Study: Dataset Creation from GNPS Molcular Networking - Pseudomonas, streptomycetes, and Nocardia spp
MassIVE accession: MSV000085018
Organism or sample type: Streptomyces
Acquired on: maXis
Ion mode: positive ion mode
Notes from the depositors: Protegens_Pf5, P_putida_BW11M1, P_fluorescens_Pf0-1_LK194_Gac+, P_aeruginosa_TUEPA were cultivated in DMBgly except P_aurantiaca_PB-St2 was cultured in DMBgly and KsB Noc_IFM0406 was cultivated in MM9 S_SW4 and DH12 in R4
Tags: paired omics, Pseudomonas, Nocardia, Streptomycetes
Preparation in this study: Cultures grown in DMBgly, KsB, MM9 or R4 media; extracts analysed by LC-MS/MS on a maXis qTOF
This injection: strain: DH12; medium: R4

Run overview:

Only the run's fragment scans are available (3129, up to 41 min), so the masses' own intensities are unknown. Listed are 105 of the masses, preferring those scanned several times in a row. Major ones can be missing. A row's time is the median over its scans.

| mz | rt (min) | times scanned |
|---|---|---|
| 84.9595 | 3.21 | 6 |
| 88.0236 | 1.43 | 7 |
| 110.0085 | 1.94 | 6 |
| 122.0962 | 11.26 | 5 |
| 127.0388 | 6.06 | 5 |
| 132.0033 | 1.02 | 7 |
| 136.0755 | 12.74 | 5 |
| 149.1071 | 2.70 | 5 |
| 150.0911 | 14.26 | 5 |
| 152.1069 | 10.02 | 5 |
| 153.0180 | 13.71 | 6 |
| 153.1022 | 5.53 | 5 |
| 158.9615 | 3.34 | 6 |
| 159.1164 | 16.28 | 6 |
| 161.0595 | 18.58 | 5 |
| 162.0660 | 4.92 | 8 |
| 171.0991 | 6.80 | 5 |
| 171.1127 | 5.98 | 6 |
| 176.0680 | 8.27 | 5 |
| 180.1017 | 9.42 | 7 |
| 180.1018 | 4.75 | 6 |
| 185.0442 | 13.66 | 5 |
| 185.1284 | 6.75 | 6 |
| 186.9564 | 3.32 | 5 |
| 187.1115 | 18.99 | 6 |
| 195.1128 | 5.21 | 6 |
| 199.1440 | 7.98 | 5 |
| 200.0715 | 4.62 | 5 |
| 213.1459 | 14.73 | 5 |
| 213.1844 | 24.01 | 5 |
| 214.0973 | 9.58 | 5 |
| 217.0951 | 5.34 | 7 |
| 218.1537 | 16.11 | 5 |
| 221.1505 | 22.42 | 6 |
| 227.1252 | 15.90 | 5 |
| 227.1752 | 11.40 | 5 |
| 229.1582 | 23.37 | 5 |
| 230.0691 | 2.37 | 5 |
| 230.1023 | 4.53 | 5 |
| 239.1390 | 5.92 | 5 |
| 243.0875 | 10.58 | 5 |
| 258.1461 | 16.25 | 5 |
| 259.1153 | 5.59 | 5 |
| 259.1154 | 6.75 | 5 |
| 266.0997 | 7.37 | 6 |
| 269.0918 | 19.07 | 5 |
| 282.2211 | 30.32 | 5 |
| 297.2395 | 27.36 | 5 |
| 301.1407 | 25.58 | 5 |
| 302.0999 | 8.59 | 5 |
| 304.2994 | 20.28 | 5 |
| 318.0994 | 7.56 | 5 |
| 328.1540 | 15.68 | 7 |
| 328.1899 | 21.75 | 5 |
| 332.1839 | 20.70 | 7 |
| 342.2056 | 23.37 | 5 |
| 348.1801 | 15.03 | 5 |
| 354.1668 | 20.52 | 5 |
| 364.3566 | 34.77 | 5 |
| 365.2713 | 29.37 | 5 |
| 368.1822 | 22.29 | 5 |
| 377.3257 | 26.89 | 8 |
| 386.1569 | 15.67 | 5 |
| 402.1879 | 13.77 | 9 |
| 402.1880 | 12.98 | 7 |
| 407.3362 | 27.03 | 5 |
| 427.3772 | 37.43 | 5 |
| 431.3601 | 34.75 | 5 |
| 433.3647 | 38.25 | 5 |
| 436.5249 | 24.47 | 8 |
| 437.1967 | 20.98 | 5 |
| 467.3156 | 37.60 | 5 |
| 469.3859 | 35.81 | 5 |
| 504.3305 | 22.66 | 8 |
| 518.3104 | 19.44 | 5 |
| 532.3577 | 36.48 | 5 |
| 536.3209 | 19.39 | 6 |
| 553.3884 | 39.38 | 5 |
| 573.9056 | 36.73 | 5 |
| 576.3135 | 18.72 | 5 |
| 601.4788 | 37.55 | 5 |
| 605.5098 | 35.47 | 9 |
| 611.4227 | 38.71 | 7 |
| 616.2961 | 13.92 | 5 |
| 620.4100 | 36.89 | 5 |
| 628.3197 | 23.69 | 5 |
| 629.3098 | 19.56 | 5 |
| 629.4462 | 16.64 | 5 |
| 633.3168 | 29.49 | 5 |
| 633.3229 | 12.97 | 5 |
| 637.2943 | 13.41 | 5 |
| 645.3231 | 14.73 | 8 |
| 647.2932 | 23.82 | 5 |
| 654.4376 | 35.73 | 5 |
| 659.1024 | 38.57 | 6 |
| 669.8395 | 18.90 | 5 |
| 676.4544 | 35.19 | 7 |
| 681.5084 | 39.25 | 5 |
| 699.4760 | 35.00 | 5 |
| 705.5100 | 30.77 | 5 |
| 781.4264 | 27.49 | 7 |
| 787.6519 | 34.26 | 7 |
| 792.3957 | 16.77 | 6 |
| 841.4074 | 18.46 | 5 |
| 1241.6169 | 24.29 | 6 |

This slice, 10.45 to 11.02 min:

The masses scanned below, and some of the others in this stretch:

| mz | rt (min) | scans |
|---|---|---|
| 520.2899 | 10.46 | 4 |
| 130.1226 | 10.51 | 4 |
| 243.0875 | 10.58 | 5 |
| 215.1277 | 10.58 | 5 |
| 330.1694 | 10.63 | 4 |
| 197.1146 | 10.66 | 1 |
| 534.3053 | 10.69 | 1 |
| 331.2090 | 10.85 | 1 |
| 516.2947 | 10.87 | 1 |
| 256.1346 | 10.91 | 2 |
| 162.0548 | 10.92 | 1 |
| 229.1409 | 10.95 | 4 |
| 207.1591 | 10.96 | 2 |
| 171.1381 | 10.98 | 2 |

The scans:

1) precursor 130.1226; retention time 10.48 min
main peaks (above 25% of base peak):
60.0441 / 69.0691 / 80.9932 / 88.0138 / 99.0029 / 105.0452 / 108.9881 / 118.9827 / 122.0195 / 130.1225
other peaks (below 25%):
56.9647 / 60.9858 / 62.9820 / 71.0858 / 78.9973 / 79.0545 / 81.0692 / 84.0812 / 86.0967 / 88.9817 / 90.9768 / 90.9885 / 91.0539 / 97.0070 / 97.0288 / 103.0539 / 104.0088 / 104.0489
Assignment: Ion C7H16NO+, likely [M+H]+ of C7H15NO; structure open. Much of the strong signal is not assigned to this ion.

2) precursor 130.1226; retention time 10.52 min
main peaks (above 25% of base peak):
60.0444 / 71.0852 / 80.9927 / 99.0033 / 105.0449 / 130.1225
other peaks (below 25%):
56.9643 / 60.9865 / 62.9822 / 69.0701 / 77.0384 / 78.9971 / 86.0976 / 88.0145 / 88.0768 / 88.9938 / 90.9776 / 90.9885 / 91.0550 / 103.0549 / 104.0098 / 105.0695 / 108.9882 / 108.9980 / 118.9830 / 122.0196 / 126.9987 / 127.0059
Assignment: Ion C7H16NO+, likely [M+H]+ of C7H15NO; structure open. Much of the strong signal is not assigned to this ion.

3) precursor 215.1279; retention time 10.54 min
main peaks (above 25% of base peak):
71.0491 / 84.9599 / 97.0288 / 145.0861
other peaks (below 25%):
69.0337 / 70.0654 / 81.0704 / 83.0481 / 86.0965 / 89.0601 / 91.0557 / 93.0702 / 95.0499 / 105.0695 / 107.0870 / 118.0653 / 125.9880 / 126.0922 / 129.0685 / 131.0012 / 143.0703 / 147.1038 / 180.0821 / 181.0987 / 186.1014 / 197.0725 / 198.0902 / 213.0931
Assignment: Fragments with one fitting formula: 145.0861 C7H13O3+, 143.0703 C7H11O3+, 118.0653 C8H8N+, 97.0288 C5H5O2+, 95.0499 C6H7O+, 93.0702 C7H9+, 89.0601 C4H9O2+, 86.0965 C5H12N+, 81.0704 C6H9+, 71.0491 C4H7O+, 70.0654 C4H8N+, 69.0337 C4H5O+. Commonly read as 89.0601 (polyethylene glycol unit), though other structures fit.

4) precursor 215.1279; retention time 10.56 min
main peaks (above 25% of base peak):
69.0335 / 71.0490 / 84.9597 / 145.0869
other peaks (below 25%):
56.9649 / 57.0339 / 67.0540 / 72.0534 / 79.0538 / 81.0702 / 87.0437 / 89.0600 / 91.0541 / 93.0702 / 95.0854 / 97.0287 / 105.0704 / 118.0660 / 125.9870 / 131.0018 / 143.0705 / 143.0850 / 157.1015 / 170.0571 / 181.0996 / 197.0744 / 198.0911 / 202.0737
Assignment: Best ion formula, uncertain: C11H19O4+.
Fragment ions:
- 57.0339 C3H5O+ loss of C8H14O3
- 67.0540 C5H7+ loss of C6H12O4
- 69.0335 C4H5O+ loss of C7H14O3
- 71.0490 C4H7O+ loss of C7H12O3
- 79.0538 C6H7+ loss of C5H12O4
- 81.0702 C6H9+ loss of C5H10O4
- 87.0437 C4H7O2+ loss of C7H12O2
- 89.0600 C4H9O2+ loss of C7H10O2
- 91.0541 C7H7+
- 93.0702 C7H9+ loss of C4H10O4
- 95.0854 C7H11+ loss of C4H8O4
- 97.0287 C5H5O2+ loss of C6H14O2
- 105.0704 C8H9+
- 143.0705 C7H11O3+ loss of C4H8O
- 143.0850 C11H11+
- 145.0869 C7H13O3+ loss of C4H6O

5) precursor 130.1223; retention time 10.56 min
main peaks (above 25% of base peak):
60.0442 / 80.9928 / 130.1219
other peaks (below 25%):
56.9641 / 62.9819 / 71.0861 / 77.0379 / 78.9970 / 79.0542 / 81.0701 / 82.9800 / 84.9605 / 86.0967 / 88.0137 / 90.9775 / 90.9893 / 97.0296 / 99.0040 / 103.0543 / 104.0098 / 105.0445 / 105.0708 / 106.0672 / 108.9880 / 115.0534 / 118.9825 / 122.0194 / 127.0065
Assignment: Ion C7H16NO+, likely [M+H]+ of C7H15NO; structure open.

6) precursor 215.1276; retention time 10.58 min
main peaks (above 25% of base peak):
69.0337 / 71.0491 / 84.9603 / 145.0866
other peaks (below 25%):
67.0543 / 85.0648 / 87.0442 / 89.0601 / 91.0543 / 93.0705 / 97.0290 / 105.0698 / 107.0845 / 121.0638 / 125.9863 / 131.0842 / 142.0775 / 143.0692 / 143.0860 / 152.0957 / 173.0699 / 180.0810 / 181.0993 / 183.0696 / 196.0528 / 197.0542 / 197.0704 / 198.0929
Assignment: Best ion formula, uncertain: C11H19O4+. This ion alone may not settle the call.
Fragment ions:
- 67.0543 C5H7+ loss of C6H12O4
- 69.0337 C4H5O+ loss of C7H14O3
- 71.0491 C4H7O+ loss of C7H12O3
- 85.0648 C5H9O+ loss of C6H10O3
- 87.0442 C4H7O2+ loss of C7H12O2
- 89.0601 C4H9O2+ loss of C7H10O2
- 91.0543 C7H7+
- 93.0705 C7H9+ loss of C4H10O4
- 97.0290 C5H5O2+ loss of C6H14O2
- 105.0698 C8H9+
- 143.0860 C11H11+
- 145.0866 C7H13O3+ loss of C4H6O

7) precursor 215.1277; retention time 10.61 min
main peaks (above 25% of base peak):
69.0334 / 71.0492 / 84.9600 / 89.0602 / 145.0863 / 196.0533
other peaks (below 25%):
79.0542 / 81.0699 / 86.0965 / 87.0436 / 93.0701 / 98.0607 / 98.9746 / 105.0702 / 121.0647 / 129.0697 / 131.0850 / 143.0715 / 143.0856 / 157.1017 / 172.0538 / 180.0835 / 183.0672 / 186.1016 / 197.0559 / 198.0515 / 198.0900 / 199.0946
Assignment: Fragments with one fitting formula: 145.0863 C7H13O3+, 93.0701 C7H9+, 89.0602 C4H9O2+, 87.0436 C4H7O2+, 86.0965 C5H12N+, 81.0699 C6H9+, 79.0542 C6H7+, 71.0492 C4H7O+, 69.0334 C4H5O+. Commonly read as 89.0602 (polyethylene glycol unit), though other structures fit.

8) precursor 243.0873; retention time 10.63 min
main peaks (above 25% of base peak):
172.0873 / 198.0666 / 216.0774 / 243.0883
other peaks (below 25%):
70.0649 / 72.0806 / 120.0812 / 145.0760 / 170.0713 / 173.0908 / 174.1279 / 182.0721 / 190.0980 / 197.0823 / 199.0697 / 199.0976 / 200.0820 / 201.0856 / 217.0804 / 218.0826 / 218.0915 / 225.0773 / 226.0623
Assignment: C12H10N4O2, seen as [M+H]+. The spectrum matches lumichrome, Cc1cc2nc3[nH]c(=O)[nH]c(=O)c3nc2cc1C (MSI level 2). Class: Pteridines and derivatives.
Fragment ions:
- 145.0760 C9H9N2+ loss of C3H2N2O2
- 170.0713 C10H8N3+ loss of C2H3NO2
- 172.0873 C10H10N3+ loss of C2HNO2
- 197.0823 C11H9N4+ loss of CH2O2
- 198.0666 C11H8N3O+ loss of CH3NO
- 199.0976 C11H11N4+ loss of CO2
- 200.0820 C11H10N3O+ loss of HNCO
- 216.0774 C11H10N3O2+ loss of HCN
- 225.0773 C12H9N4O+ loss of H2O
- 243.0883 C12H11N4O2+ precursor

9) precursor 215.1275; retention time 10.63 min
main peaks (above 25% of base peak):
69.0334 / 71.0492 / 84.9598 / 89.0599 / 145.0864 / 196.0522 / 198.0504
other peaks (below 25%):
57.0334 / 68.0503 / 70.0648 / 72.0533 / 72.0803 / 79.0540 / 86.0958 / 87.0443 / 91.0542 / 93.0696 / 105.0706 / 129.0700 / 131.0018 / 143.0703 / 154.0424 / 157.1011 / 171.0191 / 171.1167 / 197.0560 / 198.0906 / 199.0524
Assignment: Best ion formula, uncertain: C11H19O4+. This ion alone may not settle the call.
Fragment ions:
- 57.0334 C3H5O+ loss of C8H14O3
- 69.0334 C4H5O+ loss of C7H14O3
- 71.0492 C4H7O+ loss of C7H12O3
- 79.0540 C6H7+ loss of C5H12O4
- 87.0443 C4H7O2+ loss of C7H12O2
- 89.0599 C4H9O2+ loss of C7H10O2
- 91.0542 C7H7+
- 93.0696 C7H9+ loss of C4H10O4
- 105.0706 C8H9+
- 129.0700 C10H9+
- 143.0703 C7H11O3+ loss of C4H8O
- 145.0864 C7H13O3+ loss of C4H6O

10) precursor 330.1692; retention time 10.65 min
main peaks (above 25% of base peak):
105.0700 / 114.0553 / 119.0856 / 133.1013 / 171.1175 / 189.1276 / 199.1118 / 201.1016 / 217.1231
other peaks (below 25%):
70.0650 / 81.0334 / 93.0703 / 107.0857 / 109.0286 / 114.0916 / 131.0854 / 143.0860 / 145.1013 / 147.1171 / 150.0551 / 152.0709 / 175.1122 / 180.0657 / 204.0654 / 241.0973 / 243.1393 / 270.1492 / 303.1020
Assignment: Ion C19H24NO4+, likely [M+H]+ of C19H23NO4; structure open.
Fragment ions:
- 70.0650 C4H8N+
- 81.0334 C5H5O+
- 93.0703 C7H9+
- 105.0700 C8H9+
- 107.0857 C8H11+
- 109.0286 C6H5O2+
- 114.0553 C5H8NO2+
- 114.0916 C6H12NO+
- 119.0856 C9H11+
- 131.0854 C10H11+ loss of C9H13NO4
- 133.1013 C10H13+ loss of C9H11NO4
- 143.0860 C11H11+ loss of C8H13NO4
- 145.1013 C11H13+ loss of C8H11NO4
- 147.1171 C11H15+ loss of C8H9NO4
- 150.0551 C8H8NO2+ loss of C11H16O2
- 152.0709 C8H10NO2+ loss of C11H14O2
- 171.1175 C13H15+ loss of C6H9NO4
- 175.1122 C12H15O+ loss of C7H9NO3
- 180.0657 C9H10NO3+ loss of C10H14O
- 189.1276 C13H17O+ loss of C6H7NO3
- 199.1118 C14H15O+ loss of C5H9NO3
- 204.0654 C11H10NO3+ loss of C8H14O
- 217.1231 C14H17O2+ loss of C5H7NO2
- 243.1393 C16H19O2+ loss of C3H5NO2
- 270.1492 C17H20NO2+ loss of C2H4O2

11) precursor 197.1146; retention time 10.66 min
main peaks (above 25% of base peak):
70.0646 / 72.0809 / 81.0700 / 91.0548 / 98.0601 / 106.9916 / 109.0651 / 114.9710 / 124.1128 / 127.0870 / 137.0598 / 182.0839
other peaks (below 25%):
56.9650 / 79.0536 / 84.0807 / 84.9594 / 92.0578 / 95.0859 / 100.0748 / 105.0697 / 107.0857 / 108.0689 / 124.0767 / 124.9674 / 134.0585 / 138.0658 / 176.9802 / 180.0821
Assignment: Fragments with one fitting formula: 127.0870 C6H11N2O+, 124.1128 C8H14N+, 72.0809 C4H10N+.

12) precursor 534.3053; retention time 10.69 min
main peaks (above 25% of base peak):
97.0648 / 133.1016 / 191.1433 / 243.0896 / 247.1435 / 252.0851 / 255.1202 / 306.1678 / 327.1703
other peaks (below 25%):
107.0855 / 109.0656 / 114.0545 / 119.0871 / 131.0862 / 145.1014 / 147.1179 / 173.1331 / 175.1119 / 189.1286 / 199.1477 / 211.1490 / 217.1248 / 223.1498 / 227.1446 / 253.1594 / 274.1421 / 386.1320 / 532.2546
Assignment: Fragments with one fitting formula: 173.1331 C13H17+, 145.1014 C11H13+, 133.1016 C10H13+, 131.0862 C10H11+, 109.0656 C7H9O+, 107.0855 C8H11+, 97.0648 C6H9O+.

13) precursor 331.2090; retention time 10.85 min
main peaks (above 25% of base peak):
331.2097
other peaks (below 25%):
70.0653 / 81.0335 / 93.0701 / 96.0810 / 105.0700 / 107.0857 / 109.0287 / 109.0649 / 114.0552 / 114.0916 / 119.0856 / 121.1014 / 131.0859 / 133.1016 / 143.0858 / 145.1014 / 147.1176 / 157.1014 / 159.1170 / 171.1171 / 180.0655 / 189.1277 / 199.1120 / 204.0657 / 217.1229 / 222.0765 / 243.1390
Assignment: Fragments with one fitting formula: 171.1171 C13H15+, 159.1170 C12H15+, 157.1014 C12H13+, 147.1176 C11H15+, 145.1014 C11H13+, 143.0858 C11H11+, 133.1016 C10H13+, 131.0859 C10H11+, 121.1014 C9H13+, 119.0856 C9H11+, 114.0916 C6H12NO+, 114.0552 C5H8NO2+, 109.0649 C7H9O+, 109.0287 C6H5O2+, 107.0857 C8H11+, 105.0700 C8H9+, 96.0810 C6H10N+, 93.0701 C7H9+, 81.0335 C5H5O+, 70.0653 C4H8N+. Commonly read as 70.0653 (proline immonium), though other structures fit.

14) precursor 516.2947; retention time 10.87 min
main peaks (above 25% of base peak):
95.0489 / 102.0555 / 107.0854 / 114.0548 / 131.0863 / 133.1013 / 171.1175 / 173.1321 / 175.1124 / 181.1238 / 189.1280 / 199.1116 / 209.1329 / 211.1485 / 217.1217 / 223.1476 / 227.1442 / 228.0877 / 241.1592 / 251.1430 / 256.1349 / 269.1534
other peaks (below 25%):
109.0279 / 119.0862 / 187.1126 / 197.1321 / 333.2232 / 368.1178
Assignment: Best ion formula, uncertain: C29H42NO7+.
Fragment ions:
- 95.0489 C6H7O+
- 102.0555 C4H8NO2+
- 107.0854 C8H11+
- 109.0279 C6H5O2+
- 114.0548 C5H8NO2+
- 119.0862 C9H11+
- 131.0863 C10H11+
- 133.1013 C10H13+
- 171.1175 C13H15+
- 173.1321 C13H17+
- 175.1124 C12H15O+
- 187.1126 C13H15O+
- 189.1280 C13H17O+
- 197.1321 C15H17+
- 199.1116 C14H15O+
- 209.1329 C16H17+
- 211.1485 C16H19+
- 217.1217 C14H17O2+
- 223.1476 C17H19+
- 227.1442 C16H19O+
- 228.0877 C10H14NO5+
- 241.1592 C17H21O+
- 251.1430 C18H19O+
- 269.1534 C18H21O2+
- 333.2232 C24H29O+ loss of C5H13NO6

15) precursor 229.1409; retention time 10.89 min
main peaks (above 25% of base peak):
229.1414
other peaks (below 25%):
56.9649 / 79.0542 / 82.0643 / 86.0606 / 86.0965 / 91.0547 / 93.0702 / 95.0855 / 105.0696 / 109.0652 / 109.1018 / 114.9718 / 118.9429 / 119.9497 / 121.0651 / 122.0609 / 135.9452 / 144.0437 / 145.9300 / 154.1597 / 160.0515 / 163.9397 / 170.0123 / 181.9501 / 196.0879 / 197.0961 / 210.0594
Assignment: Fragments with one fitting formula: 86.0965 C5H12N+. Commonly read as 86.0965 (leucine or isoleucine immonium), though other structures fit.

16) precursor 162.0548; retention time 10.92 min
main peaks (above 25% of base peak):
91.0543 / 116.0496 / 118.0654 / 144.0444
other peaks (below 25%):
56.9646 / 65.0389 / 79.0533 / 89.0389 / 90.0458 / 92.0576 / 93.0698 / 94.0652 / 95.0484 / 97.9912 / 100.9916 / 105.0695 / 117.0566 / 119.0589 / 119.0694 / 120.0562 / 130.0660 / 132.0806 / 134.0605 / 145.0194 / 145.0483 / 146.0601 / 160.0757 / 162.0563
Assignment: Neutral formula C9H7NO2 ([M+H]+); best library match Indole-3-carboxylic acid, SMILES c1ccc2c(C(=O)O)c[nH]c2c1. Belongs to Organoheterocyclic compounds > Indoles and derivatives.
Fragment ions:
- 65.0389 C5H5+ loss of C4H3NO2
- 89.0389 C7H5+ loss of C2H3NO2
- 91.0543 C7H7+ loss of C2HNO2
- 116.0496 C8H6N+ loss of CH2O2
- 117.0566 C8H7N+•
- 118.0654 C8H8N+ loss of CO2
- 144.0444 C9H6NO+ loss of H2O
- 162.0563 C9H8NO2+ precursor

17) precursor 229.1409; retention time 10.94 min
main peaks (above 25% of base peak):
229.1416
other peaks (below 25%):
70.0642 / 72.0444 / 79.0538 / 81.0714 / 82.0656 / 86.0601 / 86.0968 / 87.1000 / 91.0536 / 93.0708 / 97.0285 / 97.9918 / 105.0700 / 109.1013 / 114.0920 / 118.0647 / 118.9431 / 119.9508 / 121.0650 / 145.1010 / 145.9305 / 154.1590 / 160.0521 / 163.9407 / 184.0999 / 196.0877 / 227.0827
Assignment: Fragments with one fitting formula: 86.0968 C5H12N+, 82.0656 C5H8N+. Commonly read as 86.0968 (leucine or isoleucine immonium), though other structures fit.

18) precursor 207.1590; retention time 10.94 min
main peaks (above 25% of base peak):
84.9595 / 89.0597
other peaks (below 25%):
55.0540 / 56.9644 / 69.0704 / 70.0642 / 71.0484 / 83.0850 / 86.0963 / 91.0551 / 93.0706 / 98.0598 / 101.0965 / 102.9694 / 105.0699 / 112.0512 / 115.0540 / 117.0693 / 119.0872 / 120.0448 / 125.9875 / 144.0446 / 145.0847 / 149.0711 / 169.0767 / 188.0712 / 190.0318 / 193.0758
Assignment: Ion C10H23O4+, likely [M+H]+ of C10H22O4; structure open. Much of the strong signal is not assigned to this ion.

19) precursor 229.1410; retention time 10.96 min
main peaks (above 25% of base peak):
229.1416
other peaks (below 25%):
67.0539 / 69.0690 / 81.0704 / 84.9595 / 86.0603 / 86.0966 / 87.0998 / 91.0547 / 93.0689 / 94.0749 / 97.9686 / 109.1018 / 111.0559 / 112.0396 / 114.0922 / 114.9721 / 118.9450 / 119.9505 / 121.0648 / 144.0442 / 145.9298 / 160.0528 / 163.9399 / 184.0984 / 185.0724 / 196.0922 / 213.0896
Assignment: Elutes with scan 18, and together they fit one molecule, C10H22O4, as [M+H]+ there and [M+Na]+ here. Going by this scan only: Fragments with one fitting formula: 86.0966 C5H12N+.

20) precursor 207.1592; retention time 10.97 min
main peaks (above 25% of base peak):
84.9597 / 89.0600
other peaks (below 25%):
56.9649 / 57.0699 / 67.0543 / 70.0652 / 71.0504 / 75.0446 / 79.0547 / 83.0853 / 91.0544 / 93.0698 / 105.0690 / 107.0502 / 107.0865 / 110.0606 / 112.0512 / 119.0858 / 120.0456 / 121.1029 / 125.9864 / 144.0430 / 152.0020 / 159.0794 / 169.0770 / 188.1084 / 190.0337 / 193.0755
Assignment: Fragments with one fitting formula: 89.0600 C4H9O2+, 75.0446 C3H7O2+, 70.0652 C4H8N+, 57.0699 C4H9+. Commonly read as 89.0600 (polyethylene glycol unit), 70.0652 (proline immonium), though other structures fit.

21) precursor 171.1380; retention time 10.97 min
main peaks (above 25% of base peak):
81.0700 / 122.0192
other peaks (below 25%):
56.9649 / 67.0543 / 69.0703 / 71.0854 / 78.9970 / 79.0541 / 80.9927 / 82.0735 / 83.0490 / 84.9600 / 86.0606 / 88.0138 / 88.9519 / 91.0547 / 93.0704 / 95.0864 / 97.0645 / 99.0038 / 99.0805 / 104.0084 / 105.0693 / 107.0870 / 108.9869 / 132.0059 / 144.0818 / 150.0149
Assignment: Ion C10H19O2+, likely [M+H]+ of C10H18O2; structure open.
Fragment ions:
- 67.0543 C5H7+ loss of C5H12O2
- 69.0703 C5H9+ loss of C5H10O2
- 71.0854 C5H11+ loss of C5H8O2
- 79.0541 C6H7+
- 81.0700 C6H9+ loss of C4H10O2
- 83.0490 C5H7O+ loss of C5H12O
- 91.0547 C7H7+
- 93.0704 C7H9+
- 95.0864 C7H11+ loss of C3H8O2
- 97.0645 C6H9O+ loss of C4H10O
- 99.0805 C6H11O+ loss of C4H8O
- 105.0693 C8H9+

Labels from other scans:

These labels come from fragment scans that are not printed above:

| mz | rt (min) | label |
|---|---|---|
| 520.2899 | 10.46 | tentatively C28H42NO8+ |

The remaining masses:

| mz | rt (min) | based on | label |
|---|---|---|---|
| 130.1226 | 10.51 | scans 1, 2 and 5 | probably C7H15NO [M+H]+ (the spectrum may be mixed) |
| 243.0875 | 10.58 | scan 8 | putatively lumichrome, C12H10N4O2 [M+H]+ |
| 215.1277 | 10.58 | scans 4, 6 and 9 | tentatively C11H19O4+ |
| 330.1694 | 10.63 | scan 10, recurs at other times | probably C19H23NO4 [M+H]+ (perhaps background, or a peak's tail) |
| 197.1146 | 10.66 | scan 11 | unassigned |
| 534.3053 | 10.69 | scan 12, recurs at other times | unassigned (perhaps background, or a peak's tail) |
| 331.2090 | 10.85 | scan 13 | unassigned |
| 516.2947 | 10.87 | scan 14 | tentatively C29H42NO7+ |
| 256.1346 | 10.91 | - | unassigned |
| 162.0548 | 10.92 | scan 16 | putatively Indole-3-carboxylic acid, C9H7NO2 [M+H]+ |
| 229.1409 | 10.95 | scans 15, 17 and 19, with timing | probably [M+Na]+ of the molecule that gives 207.1591 (C10H22O4) |
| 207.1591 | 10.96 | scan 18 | probably C10H22O4 [M+H]+ (the spectrum may be mixed) |
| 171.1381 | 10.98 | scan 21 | probably C10H18O2 [M+H]+ |

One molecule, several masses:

- At 10.96 min, 2 masses probably come from one molecule, C10H22O4: 207.1591 [M+H]+ and 229.1409 [M+Na]+.